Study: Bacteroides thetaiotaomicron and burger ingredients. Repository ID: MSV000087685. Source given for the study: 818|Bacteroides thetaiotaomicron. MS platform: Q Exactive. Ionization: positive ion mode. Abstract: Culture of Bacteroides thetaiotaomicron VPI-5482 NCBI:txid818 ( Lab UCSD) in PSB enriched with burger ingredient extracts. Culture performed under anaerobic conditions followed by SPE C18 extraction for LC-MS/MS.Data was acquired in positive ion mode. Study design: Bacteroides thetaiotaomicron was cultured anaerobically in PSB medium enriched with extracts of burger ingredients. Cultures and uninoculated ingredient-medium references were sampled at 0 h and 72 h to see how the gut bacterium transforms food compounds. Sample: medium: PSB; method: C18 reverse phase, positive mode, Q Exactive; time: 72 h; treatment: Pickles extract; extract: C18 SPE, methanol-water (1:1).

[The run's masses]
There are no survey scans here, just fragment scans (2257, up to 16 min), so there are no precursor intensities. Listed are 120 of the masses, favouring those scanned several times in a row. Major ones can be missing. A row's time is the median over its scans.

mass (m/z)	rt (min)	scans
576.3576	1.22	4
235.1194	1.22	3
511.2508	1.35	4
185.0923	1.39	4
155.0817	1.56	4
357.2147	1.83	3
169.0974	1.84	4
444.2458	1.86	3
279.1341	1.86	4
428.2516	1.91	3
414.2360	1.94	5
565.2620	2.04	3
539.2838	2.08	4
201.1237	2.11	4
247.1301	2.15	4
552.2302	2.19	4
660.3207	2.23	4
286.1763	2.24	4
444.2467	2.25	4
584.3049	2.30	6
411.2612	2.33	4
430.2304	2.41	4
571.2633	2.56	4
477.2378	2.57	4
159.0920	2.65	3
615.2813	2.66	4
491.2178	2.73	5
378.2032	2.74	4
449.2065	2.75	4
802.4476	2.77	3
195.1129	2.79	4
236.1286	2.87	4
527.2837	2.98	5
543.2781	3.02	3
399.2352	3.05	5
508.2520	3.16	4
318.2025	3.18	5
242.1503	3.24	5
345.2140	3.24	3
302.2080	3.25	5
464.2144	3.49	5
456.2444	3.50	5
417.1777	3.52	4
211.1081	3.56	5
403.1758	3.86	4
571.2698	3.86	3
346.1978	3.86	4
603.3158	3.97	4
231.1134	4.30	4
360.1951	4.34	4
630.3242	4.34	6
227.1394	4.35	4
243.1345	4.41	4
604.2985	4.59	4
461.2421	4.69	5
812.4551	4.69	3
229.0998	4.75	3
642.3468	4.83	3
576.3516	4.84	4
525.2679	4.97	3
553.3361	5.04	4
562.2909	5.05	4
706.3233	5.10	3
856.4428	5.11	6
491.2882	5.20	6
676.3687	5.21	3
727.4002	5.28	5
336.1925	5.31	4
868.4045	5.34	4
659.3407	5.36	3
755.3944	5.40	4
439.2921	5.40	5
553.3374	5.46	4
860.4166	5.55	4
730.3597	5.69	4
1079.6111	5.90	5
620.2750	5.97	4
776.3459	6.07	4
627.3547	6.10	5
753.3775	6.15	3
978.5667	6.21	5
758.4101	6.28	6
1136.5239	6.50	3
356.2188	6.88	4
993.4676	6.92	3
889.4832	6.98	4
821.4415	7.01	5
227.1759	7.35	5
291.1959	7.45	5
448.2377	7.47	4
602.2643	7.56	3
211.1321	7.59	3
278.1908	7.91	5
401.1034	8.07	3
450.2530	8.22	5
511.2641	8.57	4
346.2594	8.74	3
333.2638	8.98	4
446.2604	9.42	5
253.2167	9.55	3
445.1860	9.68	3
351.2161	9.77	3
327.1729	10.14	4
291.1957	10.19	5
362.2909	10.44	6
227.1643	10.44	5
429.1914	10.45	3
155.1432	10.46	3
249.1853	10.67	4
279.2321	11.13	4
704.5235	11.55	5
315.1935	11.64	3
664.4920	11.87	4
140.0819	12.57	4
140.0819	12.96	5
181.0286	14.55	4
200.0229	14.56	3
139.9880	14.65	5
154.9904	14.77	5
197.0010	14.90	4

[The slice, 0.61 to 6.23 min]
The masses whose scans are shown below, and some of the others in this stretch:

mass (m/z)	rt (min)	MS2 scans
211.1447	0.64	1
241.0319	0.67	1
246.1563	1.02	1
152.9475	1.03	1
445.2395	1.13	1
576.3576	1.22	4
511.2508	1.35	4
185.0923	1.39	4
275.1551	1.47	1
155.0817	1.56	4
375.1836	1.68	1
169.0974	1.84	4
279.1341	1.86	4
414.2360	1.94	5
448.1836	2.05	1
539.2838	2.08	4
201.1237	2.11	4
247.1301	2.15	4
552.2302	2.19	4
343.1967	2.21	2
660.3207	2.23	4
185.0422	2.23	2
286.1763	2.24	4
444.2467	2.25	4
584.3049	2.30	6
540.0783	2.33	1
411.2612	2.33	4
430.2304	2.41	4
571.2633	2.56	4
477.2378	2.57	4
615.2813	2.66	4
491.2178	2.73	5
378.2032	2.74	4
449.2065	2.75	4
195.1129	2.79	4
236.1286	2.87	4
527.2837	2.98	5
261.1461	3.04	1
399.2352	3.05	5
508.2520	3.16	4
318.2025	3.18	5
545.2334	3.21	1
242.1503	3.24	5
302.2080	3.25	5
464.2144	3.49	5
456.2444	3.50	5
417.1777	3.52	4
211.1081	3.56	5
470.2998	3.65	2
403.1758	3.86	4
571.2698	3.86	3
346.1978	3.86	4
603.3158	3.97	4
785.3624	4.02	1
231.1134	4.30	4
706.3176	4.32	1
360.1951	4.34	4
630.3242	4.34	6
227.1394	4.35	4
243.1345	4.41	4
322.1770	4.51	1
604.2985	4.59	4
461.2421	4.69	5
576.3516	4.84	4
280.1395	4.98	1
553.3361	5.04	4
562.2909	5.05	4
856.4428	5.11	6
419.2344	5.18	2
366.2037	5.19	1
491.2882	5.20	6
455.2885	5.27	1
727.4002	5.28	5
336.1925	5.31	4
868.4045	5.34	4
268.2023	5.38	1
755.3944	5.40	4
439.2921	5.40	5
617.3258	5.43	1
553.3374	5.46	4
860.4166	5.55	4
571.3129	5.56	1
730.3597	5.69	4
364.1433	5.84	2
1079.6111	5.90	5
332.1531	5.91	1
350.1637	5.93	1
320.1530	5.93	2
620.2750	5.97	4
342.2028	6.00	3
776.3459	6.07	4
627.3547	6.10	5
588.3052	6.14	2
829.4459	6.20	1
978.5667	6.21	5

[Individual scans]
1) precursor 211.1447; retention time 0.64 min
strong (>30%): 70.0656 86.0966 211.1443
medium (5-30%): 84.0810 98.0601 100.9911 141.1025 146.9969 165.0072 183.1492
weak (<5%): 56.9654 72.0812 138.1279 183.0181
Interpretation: Ion C11H19N2O2+, likely [M+H]+ of C11H18N2O2; structure open.
Possible structures for C11H18N2O2 [M+H]+ (probability):
  Cyclo(proline-leucine), CC(C)CC1NC(=O)C2CCCN2C1=O 48%
  something else 52%
Assigned peaks:
  211.1443 = precursor
  183.1492 = C10H19N2O+ loss of CO
  141.1025 = C7H13N2O+ loss of C4H6O
  138.1279 = C9H16N+ loss of C2H3NO2
  98.0601 = C5H8NO+ loss of C6H11NO
  86.0966 = C5H12N+ loss of C6H7NO2
  84.0810 = C5H10N+ loss of C6H9NO2
  72.0812 = C4H10N+ loss of C7H9NO2
  70.0656 = C4H8N+ loss of C7H11NO2

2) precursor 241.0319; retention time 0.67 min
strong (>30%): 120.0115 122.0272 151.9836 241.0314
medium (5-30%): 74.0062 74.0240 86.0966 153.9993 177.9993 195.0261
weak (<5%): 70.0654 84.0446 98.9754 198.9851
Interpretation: [M+H]+, C6H12N2O4S2, NC(CSSCC(N)C(=O)O)C(=O)O, Cystine [level 2]. Belongs to Carboxylic acids and derivatives.
Assigned peaks:
  241.0314 = precursor
  195.0261 = C5H11N2O2S2+ loss of CH2O2
  177.9993 = C5H8NO2S2+ loss of CH5NO2
  153.9993 = C3H8NO2S2+ loss of C3H5NO2
  151.9836 = C3H6NO2S2+ loss of C3H7NO2
  122.0272 = C3H8NO2S+ loss of C3H5NO2S
  120.0115 = C3H6NO2S+ loss of C3H7NO2S
  74.0240 = C2H4NO2+ loss of C4H9NO2S2
  74.0062 = C2H4NS+ loss of C4H9NO4S

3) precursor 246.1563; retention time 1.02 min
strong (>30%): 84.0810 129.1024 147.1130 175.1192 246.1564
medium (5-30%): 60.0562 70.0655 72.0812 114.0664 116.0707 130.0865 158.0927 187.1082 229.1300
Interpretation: Ion C9H20N5O3+, likely [M+H]+ of C9H19N5O3; structure open. Likely class: Carboxylic acids and derivatives.
Possible structures for C9H19N5O3 [M+H]+ (probability):
  alanylarginine, CC(N)C(=O)NC(CCCN=C(N)N)C(=O)O 22%
  Arginylalanine, CC(NC(=O)C(N)CCCNC(=N)N)C(=O)O 13%
  something else 65%
Assigned peaks:
  246.1564 = precursor
  229.1300 = C9H17N4O3+ loss of NH3
  187.1082 = C8H15N2O3+ loss of CH5N3
  175.1192 = C6H15N4O2+ loss of C3H5NO
  158.0927 = C6H12N3O2+ loss of C3H8N2O
  147.1130 = C6H15N2O2+ loss of C3H5N3O
  130.0865 = C6H12NO2+ loss of C3H8N4O
  129.1024 = C6H13N2O+ loss of C3H7N3O2
  116.0707 = C5H10NO2+ loss of C4H10N4O
  114.0664 = C4H8N3O+ loss of C5H12N2O2
  84.0810 = C5H10N+ loss of C4H10N4O3
  72.0812 = C4H10N+ loss of C5H10N4O3
  70.0655 = C4H8N+ loss of C5H12N4O3

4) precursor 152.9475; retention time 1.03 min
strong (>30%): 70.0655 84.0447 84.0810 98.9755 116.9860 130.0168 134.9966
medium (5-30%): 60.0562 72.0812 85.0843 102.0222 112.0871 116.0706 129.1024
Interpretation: Unknown.

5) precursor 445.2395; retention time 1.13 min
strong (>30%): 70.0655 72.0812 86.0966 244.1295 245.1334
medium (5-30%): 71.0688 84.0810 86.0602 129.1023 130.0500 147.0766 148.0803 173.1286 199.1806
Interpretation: Tentative composition C18H33N6O7+. This scan alone may not settle the call.
Assigned peaks:
  244.1295 = C10H18N3O4+
  199.1806 = C11H23N2O+
  173.1286 = C8H17N2O2+
  147.0766 = C5H11N2O3+
  130.0500 = C5H8NO3+
  129.1023 = C6H13N2O+
  86.0966 = C5H12N+
  86.0602 = C4H8NO+
  84.0810 = C5H10N+
  72.0812 = C4H10N+
  70.0655 = C4H8N+

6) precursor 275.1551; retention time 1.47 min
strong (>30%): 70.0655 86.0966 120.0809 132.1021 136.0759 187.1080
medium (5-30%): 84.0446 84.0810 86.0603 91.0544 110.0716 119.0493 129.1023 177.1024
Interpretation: Low-mass fragments fit 132.1021 C6H14NO2+, 129.1023 C6H13N2O+, 110.0716 C5H8N3+, 91.0544 C7H7+, 86.0966 C5H12N+, 86.0603 C4H8NO+, 84.0810 C5H10N+, 84.0446 C4H6NO+, 70.0655 C4H8N+.

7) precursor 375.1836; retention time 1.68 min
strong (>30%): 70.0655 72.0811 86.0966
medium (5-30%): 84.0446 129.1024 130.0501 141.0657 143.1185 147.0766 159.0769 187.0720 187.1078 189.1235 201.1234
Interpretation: Low-mass fragments fit 159.0769 C6H11N2O3+, 147.0766 C5H11N2O3+, 143.1185 C7H15N2O+, 141.0657 C6H9N2O2+, 130.0501 C5H8NO3+, 129.1024 C6H13N2O+, 86.0966 C5H12N+, 84.0446 C4H6NO+, 72.0811 C4H10N+, 70.0655 C4H8N+. Tentative formulas, best first: C20H28N2O3P+ 0.19.

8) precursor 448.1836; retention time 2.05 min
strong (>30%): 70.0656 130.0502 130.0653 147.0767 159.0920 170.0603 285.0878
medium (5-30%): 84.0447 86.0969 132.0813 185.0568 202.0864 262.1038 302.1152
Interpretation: Likely NC(=O)CCC(NC(=O)C(CC(=O)O)NC(=O)C(N)Cc1c[nH]c2ccccc12)C(=O)O or a close isomer (C20H25N5O7, [M+H]+). Likely class: Polypeptides.
Assigned peaks:
  302.1152 = C17H18O5+•
  285.0878 = C15H13N2O4+ loss of C5H13N3O3
  262.1038 = C9H16N3O6+ loss of C11H10N2O
  202.0864 = C12H12NO2+
  185.0568 = C7H9N2O4+
  170.0603 = C11H8NO+
  159.0920 = C10H11N2+
  147.0767 = C5H11N2O3+
  132.0813 = C9H10N+
  130.0653 = C9H8N+
  130.0502 = C5H8NO3+
  86.0969 = C5H12N+
  84.0447 = C4H6NO+
  70.0656 = C4H8N+

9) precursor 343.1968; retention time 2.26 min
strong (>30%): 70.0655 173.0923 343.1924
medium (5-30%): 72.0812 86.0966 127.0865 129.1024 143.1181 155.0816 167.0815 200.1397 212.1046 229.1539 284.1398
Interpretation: Tentative composition C15H27N4O5+. This scan alone may not settle the call.
Possible structures for C15H26N4O5 [M+H]+ (probability):
  Asn-Ile-Pro, CCC(C)C(NC(=O)C(N)CC(N)=O)C(=O)N1CCCC1C(=O)O 16%
  something else 84%
Assigned peaks:
  212.1046 = C11H16O4+•
  200.1397 = C9H18N3O2+ loss of C6H9NO3
  173.0923 = C7H13N2O3+ loss of C8H14N2O2
  167.0815 = C8H11N2O2+ loss of C7H16N2O3
  155.0816 = C7H11N2O2+ loss of C8H16N2O3
  143.1181 = C7H15N2O+
  129.1024 = C6H13N2O+
  127.0865 = C6H11N2O+
  86.0966 = C5H12N+
  72.0812 = C4H10N+
  70.0655 = C4H8N+

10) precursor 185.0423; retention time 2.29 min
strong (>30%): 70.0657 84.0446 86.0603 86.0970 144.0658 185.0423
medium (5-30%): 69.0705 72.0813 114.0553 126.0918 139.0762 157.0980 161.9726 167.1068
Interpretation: Unknown.

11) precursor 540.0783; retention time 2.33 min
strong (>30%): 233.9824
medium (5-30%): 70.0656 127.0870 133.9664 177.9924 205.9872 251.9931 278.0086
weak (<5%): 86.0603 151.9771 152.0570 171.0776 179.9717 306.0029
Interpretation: Likely inorganic or metal-containing ion.

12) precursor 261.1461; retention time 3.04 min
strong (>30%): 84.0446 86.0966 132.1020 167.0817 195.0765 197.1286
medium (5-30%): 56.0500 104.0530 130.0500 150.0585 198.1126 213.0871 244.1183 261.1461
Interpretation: [M+H]+ of C11H20N2O5; a weak lead is gamma-Glutamylleucine, CC(C)CC(NC(=O)CCC(N)C(=O)O)C(=O)O or something close to it.
Possible structures for C11H20N2O5 [M+H]+ (probability):
  gamma-Glutamylleucine, CC(C)CC(NC(=O)CCC(N)C(=O)O)C(=O)O 38%
  gamma-Glu-Ile, CCC(C)C(NC(=O)CCC(N)C(=O)O)C(=O)O 11%
  2-[[(4S)-4-amino-4-carboxybutanoyl]amino]hexanoic acid, CCCCC(NC(=O)CCC(N)C(=O)O)C(=O)O 3%
  something else 48%
Assigned peaks:
  261.1461 = precursor
  244.1183 = C11H18NO5+ loss of NH3
  213.0871 = C9H13N2O4+
  198.1126 = C10H16NO3+ loss of CH5NO2
  197.1286 = C10H17N2O2+ loss of CH2O2 + H2O
  195.0765 = C9H11N2O3+
  167.0817 = C8H11N2O2+
  132.1020 = C6H14NO2+ loss of C5H7NO3
  130.0500 = C5H8NO3+ loss of C6H13NO2
  86.0966 = C5H12N+ loss of C6H9NO5
  84.0446 = C4H6NO+ loss of C7H15NO4
  56.0500 = C3H6N+

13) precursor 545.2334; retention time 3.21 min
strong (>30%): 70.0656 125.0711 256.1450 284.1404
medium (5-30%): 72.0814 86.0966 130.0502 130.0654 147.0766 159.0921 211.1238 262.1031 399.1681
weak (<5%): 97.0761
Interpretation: Low-mass fragments fit 159.0921 C10H11N2+, 147.0766 C5H11N2O3+, 130.0654 C9H8N+, 130.0502 C5H8NO3+, 125.0711 C6H9N2O+, 86.0966 C5H12N+, 72.0814 C4H10N+, 70.0656 C4H8N+.

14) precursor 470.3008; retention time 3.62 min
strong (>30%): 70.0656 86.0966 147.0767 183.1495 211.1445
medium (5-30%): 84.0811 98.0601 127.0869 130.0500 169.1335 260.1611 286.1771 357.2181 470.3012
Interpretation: Low-mass fragments fit 169.1335 C9H17N2O+, 147.0767 C5H11N2O3+, 130.0500 C5H8NO3+, 127.0869 C6H11N2O+, 98.0601 C5H8NO+, 86.0966 C5H12N+, 84.0811 C5H10N+, 70.0656 C4H8N+.

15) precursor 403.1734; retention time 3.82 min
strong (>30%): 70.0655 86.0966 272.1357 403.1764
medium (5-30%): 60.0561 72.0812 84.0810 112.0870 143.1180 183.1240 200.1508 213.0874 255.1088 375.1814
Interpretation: Low-mass fragments fit 143.1180 C7H15N2O+, 112.0870 C5H10N3+, 86.0966 C5H12N+, 84.0810 C5H10N+, 72.0812 C4H10N+, 70.0655 C4H8N+. Tentative formulas, best first: C18H23N6O5+ 0.15.

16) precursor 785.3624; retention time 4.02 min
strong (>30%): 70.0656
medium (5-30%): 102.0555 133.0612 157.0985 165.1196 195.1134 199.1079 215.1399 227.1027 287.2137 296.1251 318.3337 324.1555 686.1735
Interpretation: Low-mass fragments fit 102.0555 C4H8NO2+, 70.0656 C4H8N+.

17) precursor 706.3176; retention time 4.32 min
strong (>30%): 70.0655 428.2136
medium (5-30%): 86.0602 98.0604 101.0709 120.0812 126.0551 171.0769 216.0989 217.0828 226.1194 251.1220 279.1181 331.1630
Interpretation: Low-mass fragments fit 171.0769 C7H11N2O3+, 126.0551 C6H8NO2+, 120.0812 C8H10N+, 101.0709 C4H9N2O+, 98.0604 C5H8NO+, 86.0602 C4H8NO+, 70.0655 C4H8N+.

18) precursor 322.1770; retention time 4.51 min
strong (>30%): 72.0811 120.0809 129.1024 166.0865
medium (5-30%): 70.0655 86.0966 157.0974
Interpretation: [M+H]+ of C16H23N3O4; a weak lead is Val-Gly-Phe, CC(C)C(N)C(=O)NCC(=O)NC(Cc1ccccc1)C(=O)O or something close to it. Likely class: Polypeptides.
Assigned peaks:
  166.0865 = C9H12NO2+ loss of C7H12N2O2
  157.0974 = C7H13N2O2+ loss of C9H11NO2
  129.1024 = C6H13N2O+ loss of C10H11NO3
  120.0809 = C8H10N+
  86.0966 = C5H12N+
  72.0811 = C4H10N+
  70.0655 = C4H8N+

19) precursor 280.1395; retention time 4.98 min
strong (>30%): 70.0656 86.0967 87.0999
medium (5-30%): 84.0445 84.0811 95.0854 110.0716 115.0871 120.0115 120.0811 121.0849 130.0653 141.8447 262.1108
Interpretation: Tentative composition C11H22NO7+. This spectrum alone may not be enough to confirm it.
Assigned peaks:
  130.0653 = C9H8N+
  120.0811 = C8H10N+
  95.0854 = C7H11+ loss of C4H11NO7
  86.0967 = C5H12N+ loss of C6H10O7
  84.0811 = C5H10N+ loss of C6H12O7
  84.0445 = C4H6NO+ loss of C7H16O6
  70.0656 = C4H8N+

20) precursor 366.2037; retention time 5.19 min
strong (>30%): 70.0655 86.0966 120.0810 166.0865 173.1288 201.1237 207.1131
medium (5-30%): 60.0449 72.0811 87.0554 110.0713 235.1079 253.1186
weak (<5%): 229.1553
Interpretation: [M+H]+ of C18H27N3O5; a weak lead is Ser-Leu-Phe, CC(C)CC(NC(=O)C(N)CO)C(=O)NC(Cc1ccccc1)C(=O)O or something close to it. Likely class: Polypeptides.
Possible structures for C18H27N3O5 [M+H]+ (probability):
  Ser-Leu-Phe, CC(C)CC(NC(=O)C(N)CO)C(=O)NC(Cc1ccccc1)C(=O)O 26%
  Ser-Ile-Phe, CCC(C)C(NC(=O)C(N)CO)C(=O)NC(Cc1ccccc1)C(=O)O 7%
  something else 67%
Assigned peaks:
  253.1186 = C12H17N2O4+ loss of C6H11NO
  235.1079 = C12H15N2O3+ loss of C6H13NO2
  229.1553 = C11H21N2O3+ loss of C7H7NO2
  207.1131 = C11H15N2O2+ loss of C7H13NO3
  201.1237 = C9H17N2O3+ loss of C9H11NO2
  173.1288 = C8H17N2O2+ loss of C10H11NO3
  166.0865 = C9H12NO2+
  120.0810 = C8H10N+
  110.0713 = C5H8N3+
  87.0554 = C3H7N2O+
  86.0966 = C5H12N+
  72.0811 = C4H10N+
  70.0655 = C4H8N+
  60.0449 = C2H6NO+

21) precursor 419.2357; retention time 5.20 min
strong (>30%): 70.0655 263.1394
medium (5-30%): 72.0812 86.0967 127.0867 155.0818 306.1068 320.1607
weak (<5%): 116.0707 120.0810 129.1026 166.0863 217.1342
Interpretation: Low-mass fragments fit 155.0818 C7H11N2O2+, 127.0867 C6H11N2O+, 86.0967 C5H12N+, 72.0812 C4H10N+, 70.0655 C4H8N+.

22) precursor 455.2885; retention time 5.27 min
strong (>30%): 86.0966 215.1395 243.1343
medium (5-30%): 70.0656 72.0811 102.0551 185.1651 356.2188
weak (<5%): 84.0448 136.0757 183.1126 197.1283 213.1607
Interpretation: Ion C22H39N4O6+, likely [M+H]+ of C22H38N4O6; structure open. Likely class: Carboxylic acids and derivatives.
Possible structures for C22H38N4O6 [M+H]+ (probability):
  CCC(C)C1NC(=O)C(CCC(=O)O)NC(=O)C(C(C)CC)NC(=O)C(C(C)C)NC1=O (in silico) 5%
  CCC(C)C1NC(=O)C(CCC(=O)O)NC(=O)C(C(C)C)NC(=O)C(C(C)CC)NC1=O (in silico) 3%
  CCC(C)C1NC(=O)C(CCC(=O)O)NC(=O)C(CC(C)C)NC(=O)C(C(C)C)NC1=O (in silico) 3%
  something else 89%
Assigned peaks:
  356.2188 = C17H30N3O5+ loss of C5H9NO
  243.1343 = C11H19N2O4+
  215.1395 = C10H19N2O3+
  185.1651 = C10H21N2O+
  102.0551 = C4H8NO2+
  86.0966 = C5H12N+
  72.0811 = C4H10N+
  70.0656 = C4H8N+

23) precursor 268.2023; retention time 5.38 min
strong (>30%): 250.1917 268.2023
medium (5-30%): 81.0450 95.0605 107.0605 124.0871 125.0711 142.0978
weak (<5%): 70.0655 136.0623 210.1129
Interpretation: [M+H]+ of C14H25N3O2; best candidate, uncertain: CCCCCCCC(=O)NC(CO)Cc1cnc[nH]1.
Possible structures for C14H25N3O2 [M+H]+ (probability):
  CCCCCCCC(=O)NC(CO)Cc1cnc[nH]1 62%
  something else 38%
Assigned peaks:
  268.2023 = precursor
  250.1917 = C14H24N3O+ loss of H2O
  142.0978 = C6H12N3O+ loss of C8H14O
  125.0711 = C6H9N2O+ loss of C8H17NO
  124.0871 = C6H10N3+ loss of C8H16O2
  107.0605 = C6H7N2+ loss of C8H19NO2
  95.0605 = C5H7N2+ loss of C9H19NO2
  81.0450 = C4H5N2+ loss of C10H21NO2
  70.0655 = C4H8N+ loss of C10H18N2O2

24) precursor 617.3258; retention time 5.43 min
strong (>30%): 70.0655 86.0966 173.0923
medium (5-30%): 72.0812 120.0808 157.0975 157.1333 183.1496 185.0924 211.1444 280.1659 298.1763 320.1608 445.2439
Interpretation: Low-mass fragments fit 173.0923 C7H13N2O3+, 157.0975 C7H13N2O2+, 120.0808 C8H10N+, 86.0966 C5H12N+, 72.0812 C4H10N+, 70.0655 C4H8N+. Tentative formulas, best first: C25H45N8O10+ 0.11.

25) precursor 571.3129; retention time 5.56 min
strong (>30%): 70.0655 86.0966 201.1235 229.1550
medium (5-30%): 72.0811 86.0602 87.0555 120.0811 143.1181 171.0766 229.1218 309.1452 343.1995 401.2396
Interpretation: Low-mass fragments fit 171.0766 C7H11N2O3+, 143.1181 C7H15N2O+, 120.0811 C8H10N+, 87.0555 C3H7N2O+, 86.0966 C5H12N+, 86.0602 C4H8NO+, 72.0811 C4H10N+, 70.0655 C4H8N+. Tentative formulas, best first: C30H43N4O7+ 0.19.

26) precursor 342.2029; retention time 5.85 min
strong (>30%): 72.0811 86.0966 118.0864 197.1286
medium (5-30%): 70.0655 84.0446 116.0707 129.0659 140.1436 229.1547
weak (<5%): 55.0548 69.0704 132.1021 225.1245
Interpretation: The ion is C16H28N3O5+.
Possible structures (probability):
  Glu-Ile-Val, CCC(C)C(NC(=O)C(N)CCC(=O)O)C(=O)NC(C(=O)O)C(C)C as [M+H-H2O]+ 11%
  CCC(C)C(NC(=O)C1CCC(=O)N1)C(=O)NC(C(=O)O)C(C)C as [M+H]+ (in silico) 9%
  something else 80%
Assigned peaks:
  229.1547 = C11H21N2O3+ loss of C5H7NO2
  197.1286 = C10H17N2O2+ loss of C6H11NO3
  140.1436 = C9H18N+
  129.0659 = C5H9N2O2+
  118.0864 = C5H12NO2+
  116.0707 = C5H10NO2+
  86.0966 = C5H12N+
  84.0446 = C4H6NO+
  72.0811 = C4H10N+
  70.0655 = C4H8N+

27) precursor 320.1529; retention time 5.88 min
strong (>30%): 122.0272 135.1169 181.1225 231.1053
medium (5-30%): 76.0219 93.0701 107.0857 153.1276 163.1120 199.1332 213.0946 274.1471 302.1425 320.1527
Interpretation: Ion C14H26NO5S+, likely [M+H]+ of C14H25NO5S; structure open. Likely class: Carboxylic acids and derivatives.
Possible structures for C14H25NO5S [M+H]+ (probability):
  NC(CSC(CC=O)CCCCCCCC(=O)O)C(=O)O (in silico) 8%
  NC(CSCCC(=O)CCCCCCCC(=O)O)C(=O)O (in silico) 5%
  something else 87%
Assigned peaks:
  320.1527 = precursor
  302.1425 = C14H24NO4S+ loss of H2O
  274.1471 = C13H24NO3S+ loss of CH2O2
  231.1053 = C11H19O3S+ loss of C3H7NO2
  213.0946 = C11H17O2S+ loss of C3H9NO3
  199.1332 = C11H19O3+ loss of C3H7NO2S
  181.1225 = C11H17O2+ loss of C3H9NO3S
  163.1120 = C11H15O+
  153.1276 = C10H17O+ loss of C4H9NO4S
  135.1169 = C10H15+ loss of C4H11NO5S
  122.0272 = C3H8NO2S+ loss of C11H18O3
  107.0857 = C8H11+
  93.0701 = C7H9+
  76.0219 = C2H6NS+

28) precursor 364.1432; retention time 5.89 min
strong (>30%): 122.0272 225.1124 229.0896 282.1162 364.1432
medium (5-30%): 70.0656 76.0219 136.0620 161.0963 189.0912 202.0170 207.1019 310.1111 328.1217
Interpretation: Ion C15H26NO7S+, likely [M+H]+ of C15H25NO7S; structure open. Likely class: Carboxylic acids and derivatives.
Assigned peaks:
  364.1432 = precursor
  328.1217 = C15H22NO5S+ loss of 2 H2O
  310.1111 = C15H20NO4S+ loss of 3 H2O
  282.1162 = C14H20NO3S+
  229.0896 = C11H17O3S+ loss of C4H9NO4
  225.1124 = C12H17O4+ loss of C3H9NO3S
  207.1019 = C12H15O3+
  202.0170 = C7H8NO4S+ loss of C8H18O3
  189.0912 = C12H13O2+
  161.0963 = C11H13O+
  122.0272 = C3H8NO2S+
  76.0219 = C2H6NS+
  70.0656 = C4H8N+

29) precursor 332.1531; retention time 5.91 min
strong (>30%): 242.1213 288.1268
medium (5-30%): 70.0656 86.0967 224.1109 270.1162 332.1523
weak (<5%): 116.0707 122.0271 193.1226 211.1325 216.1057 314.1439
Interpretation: Tentative composition C15H26NO5S+. Another ion of the same compound would help confirm this.
Assigned peaks:
  332.1523 = precursor
  288.1268 = C13H22NO4S+ loss of C2H4O
  270.1162 = C13H20NO3S+ loss of C2H6O2
  242.1213 = C12H20NO2S+ loss of C3H6O3
  224.1109 = C12H18NOS+ loss of C3H8O4
  86.0967 = C5H12N+
  70.0656 = C4H8N+

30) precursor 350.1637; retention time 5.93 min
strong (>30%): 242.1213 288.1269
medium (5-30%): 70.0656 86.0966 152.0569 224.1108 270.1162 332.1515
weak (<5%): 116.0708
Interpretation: Ion C15H28NO6S+, likely [M+H]+ of C15H27NO6S; structure open.
Assigned peaks:
  288.1269 = C13H22NO4S+ loss of C2H6O2
  270.1162 = C13H20NO3S+
  242.1213 = C12H20NO2S+ loss of C3H8O4
  224.1108 = C12H18NOS+
  86.0966 = C5H12N+
  70.0656 = C4H8N+

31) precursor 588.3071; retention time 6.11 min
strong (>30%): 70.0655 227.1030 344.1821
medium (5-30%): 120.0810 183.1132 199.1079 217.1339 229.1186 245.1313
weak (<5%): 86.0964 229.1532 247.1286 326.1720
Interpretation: Low-mass fragments fit 120.0810 C8H10N+, 70.0655 C4H8N+. Tentative formulas, best first: C34H42N3O6+ 0.35.

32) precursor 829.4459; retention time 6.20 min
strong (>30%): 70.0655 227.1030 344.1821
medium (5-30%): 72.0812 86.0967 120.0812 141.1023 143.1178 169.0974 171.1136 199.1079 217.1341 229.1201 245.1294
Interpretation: Tentative composition C40H61N8O11+.
Assigned peaks:
  344.1821 = C15H26N3O6+
  245.1294 = C14H17N2O2+
  229.1201 = C11H13N6+
  227.1030 = C10H15N2O4+
  217.1341 = C13H17N2O+
  199.1079 = C9H15N2O3+
  171.1136 = C8H15N2O2+
  169.0974 = C8H13N2O2+
  143.1178 = C7H15N2O+
  141.1023 = C7H13N2O+
  120.0812 = C8H10N+
  86.0967 = C5H12N+
  72.0812 = C4H10N+
  70.0655 = C4H8N+

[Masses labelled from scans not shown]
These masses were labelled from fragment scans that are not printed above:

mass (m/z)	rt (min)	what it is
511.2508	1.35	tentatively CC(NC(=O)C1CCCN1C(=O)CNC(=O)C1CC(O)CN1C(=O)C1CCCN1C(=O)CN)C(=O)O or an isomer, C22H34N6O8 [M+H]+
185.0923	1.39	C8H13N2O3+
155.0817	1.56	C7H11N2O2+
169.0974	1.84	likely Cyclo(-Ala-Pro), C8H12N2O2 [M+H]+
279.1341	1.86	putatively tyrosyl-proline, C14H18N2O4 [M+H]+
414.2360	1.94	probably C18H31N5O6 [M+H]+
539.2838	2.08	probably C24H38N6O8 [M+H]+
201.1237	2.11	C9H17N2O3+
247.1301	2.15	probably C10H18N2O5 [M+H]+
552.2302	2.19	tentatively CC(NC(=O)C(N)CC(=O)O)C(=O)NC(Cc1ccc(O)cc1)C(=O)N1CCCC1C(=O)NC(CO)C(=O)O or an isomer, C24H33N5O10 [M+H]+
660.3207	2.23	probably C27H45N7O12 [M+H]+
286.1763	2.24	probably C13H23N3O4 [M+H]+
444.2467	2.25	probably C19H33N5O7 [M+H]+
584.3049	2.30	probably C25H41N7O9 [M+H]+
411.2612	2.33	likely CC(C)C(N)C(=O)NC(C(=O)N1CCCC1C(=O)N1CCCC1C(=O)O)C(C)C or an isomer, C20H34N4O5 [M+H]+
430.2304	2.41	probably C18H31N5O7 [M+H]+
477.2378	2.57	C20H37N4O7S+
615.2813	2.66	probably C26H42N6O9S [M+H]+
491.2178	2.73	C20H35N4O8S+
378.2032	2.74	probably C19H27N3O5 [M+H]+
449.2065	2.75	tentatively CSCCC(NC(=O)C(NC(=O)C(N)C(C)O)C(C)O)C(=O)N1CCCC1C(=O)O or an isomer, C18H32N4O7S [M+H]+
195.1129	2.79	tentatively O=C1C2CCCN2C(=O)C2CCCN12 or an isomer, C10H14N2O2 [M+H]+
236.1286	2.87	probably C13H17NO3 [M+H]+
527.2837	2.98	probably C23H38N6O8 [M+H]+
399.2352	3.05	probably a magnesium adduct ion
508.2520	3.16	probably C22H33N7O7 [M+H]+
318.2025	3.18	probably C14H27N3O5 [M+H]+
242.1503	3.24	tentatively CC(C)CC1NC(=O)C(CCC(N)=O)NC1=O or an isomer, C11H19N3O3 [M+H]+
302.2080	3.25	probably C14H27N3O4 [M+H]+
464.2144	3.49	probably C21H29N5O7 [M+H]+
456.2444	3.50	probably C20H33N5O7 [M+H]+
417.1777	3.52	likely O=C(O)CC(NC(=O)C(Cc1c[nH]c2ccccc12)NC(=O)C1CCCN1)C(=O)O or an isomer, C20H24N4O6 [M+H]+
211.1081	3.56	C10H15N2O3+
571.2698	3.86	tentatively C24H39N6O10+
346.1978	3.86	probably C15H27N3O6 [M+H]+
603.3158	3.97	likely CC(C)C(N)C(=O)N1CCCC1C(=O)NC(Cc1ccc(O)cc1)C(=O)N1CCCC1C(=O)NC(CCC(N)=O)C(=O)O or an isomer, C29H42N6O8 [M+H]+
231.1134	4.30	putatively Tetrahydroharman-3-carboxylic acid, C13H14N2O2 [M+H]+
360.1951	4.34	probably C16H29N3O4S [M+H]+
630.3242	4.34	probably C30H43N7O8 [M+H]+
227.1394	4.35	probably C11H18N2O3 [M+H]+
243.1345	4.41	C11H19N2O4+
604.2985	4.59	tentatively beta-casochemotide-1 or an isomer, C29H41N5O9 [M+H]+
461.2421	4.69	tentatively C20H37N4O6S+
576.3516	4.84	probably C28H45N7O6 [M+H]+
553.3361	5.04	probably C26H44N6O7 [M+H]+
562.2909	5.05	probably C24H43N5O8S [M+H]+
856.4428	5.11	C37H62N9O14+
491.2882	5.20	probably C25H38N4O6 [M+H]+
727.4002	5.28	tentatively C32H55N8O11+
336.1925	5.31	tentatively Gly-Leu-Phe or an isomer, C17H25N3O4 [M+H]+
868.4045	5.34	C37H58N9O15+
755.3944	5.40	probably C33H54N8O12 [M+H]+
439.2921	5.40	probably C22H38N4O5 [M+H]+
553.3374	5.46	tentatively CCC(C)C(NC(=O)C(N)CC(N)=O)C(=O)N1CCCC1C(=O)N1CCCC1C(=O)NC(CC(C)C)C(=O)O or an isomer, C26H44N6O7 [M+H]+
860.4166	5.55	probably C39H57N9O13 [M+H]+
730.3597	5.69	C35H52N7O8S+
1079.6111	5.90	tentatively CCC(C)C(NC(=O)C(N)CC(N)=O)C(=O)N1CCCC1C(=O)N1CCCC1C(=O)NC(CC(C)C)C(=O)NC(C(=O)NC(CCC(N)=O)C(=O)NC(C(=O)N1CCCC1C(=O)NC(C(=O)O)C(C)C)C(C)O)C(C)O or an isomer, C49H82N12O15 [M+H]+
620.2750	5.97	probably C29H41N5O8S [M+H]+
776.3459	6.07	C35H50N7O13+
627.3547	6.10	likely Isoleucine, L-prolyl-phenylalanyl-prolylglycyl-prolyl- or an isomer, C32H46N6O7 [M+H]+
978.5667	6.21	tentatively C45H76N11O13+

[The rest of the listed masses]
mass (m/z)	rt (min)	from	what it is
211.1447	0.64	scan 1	probably C11H18N2O2 [M+H]+
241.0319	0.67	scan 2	putatively Cystine, C6H12N2O4S2 [M+H]+
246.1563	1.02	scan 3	probably C9H19N5O3 [M+H]+
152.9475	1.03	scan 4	unknown
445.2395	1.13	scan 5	tentatively C18H33N6O7+
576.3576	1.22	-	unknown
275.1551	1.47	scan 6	unknown
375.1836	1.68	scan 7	unknown
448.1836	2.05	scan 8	likely NC(=O)CCC(NC(=O)C(CC(=O)O)NC(=O)C(N)Cc1c[nH]c2ccccc12)C(=O)O or an isomer, C20H25N5O7 [M+H]+
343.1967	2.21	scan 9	tentatively C15H27N4O5+
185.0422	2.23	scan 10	unknown
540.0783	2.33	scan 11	probably an inorganic or metal-containing ion
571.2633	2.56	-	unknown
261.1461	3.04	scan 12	tentatively gamma-Glutamylleucine or an isomer, C11H20N2O5 [M+H]+
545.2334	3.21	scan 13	unknown
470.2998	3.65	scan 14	unknown
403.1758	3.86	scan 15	unknown
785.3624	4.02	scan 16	unknown
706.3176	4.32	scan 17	unknown
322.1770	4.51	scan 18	tentatively Val-Gly-Phe or an isomer, C16H23N3O4 [M+H]+
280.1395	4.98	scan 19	tentatively C11H22NO7+
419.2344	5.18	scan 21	unknown
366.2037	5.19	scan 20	tentatively Ser-Leu-Phe or an isomer, C18H27N3O5 [M+H]+
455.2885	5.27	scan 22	probably C22H38N4O6 [M+H]+
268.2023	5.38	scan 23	tentatively CCCCCCCC(=O)NC(CO)Cc1cnc[nH]1, C14H25N3O2 [M+H]+
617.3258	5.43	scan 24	unknown
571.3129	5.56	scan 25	unknown
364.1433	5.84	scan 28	probably C15H25NO7S [M+H]+
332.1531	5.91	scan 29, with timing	probably [M+H-H2O]+ of the molecule that gives 350.1637 (C15H27NO6S)
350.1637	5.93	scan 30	probably C15H27NO6S [M+H]+
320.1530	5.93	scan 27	probably C14H25NO5S [M+H]+
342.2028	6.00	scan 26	C16H28N3O5+
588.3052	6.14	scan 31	unknown
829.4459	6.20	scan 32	tentatively C40H61N8O11+

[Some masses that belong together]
- At 5.93 min, 2 masses probably come from one molecule, C15H27NO6S: 350.1637 [M+H]+ and 332.1531 [M+H-H2O]+.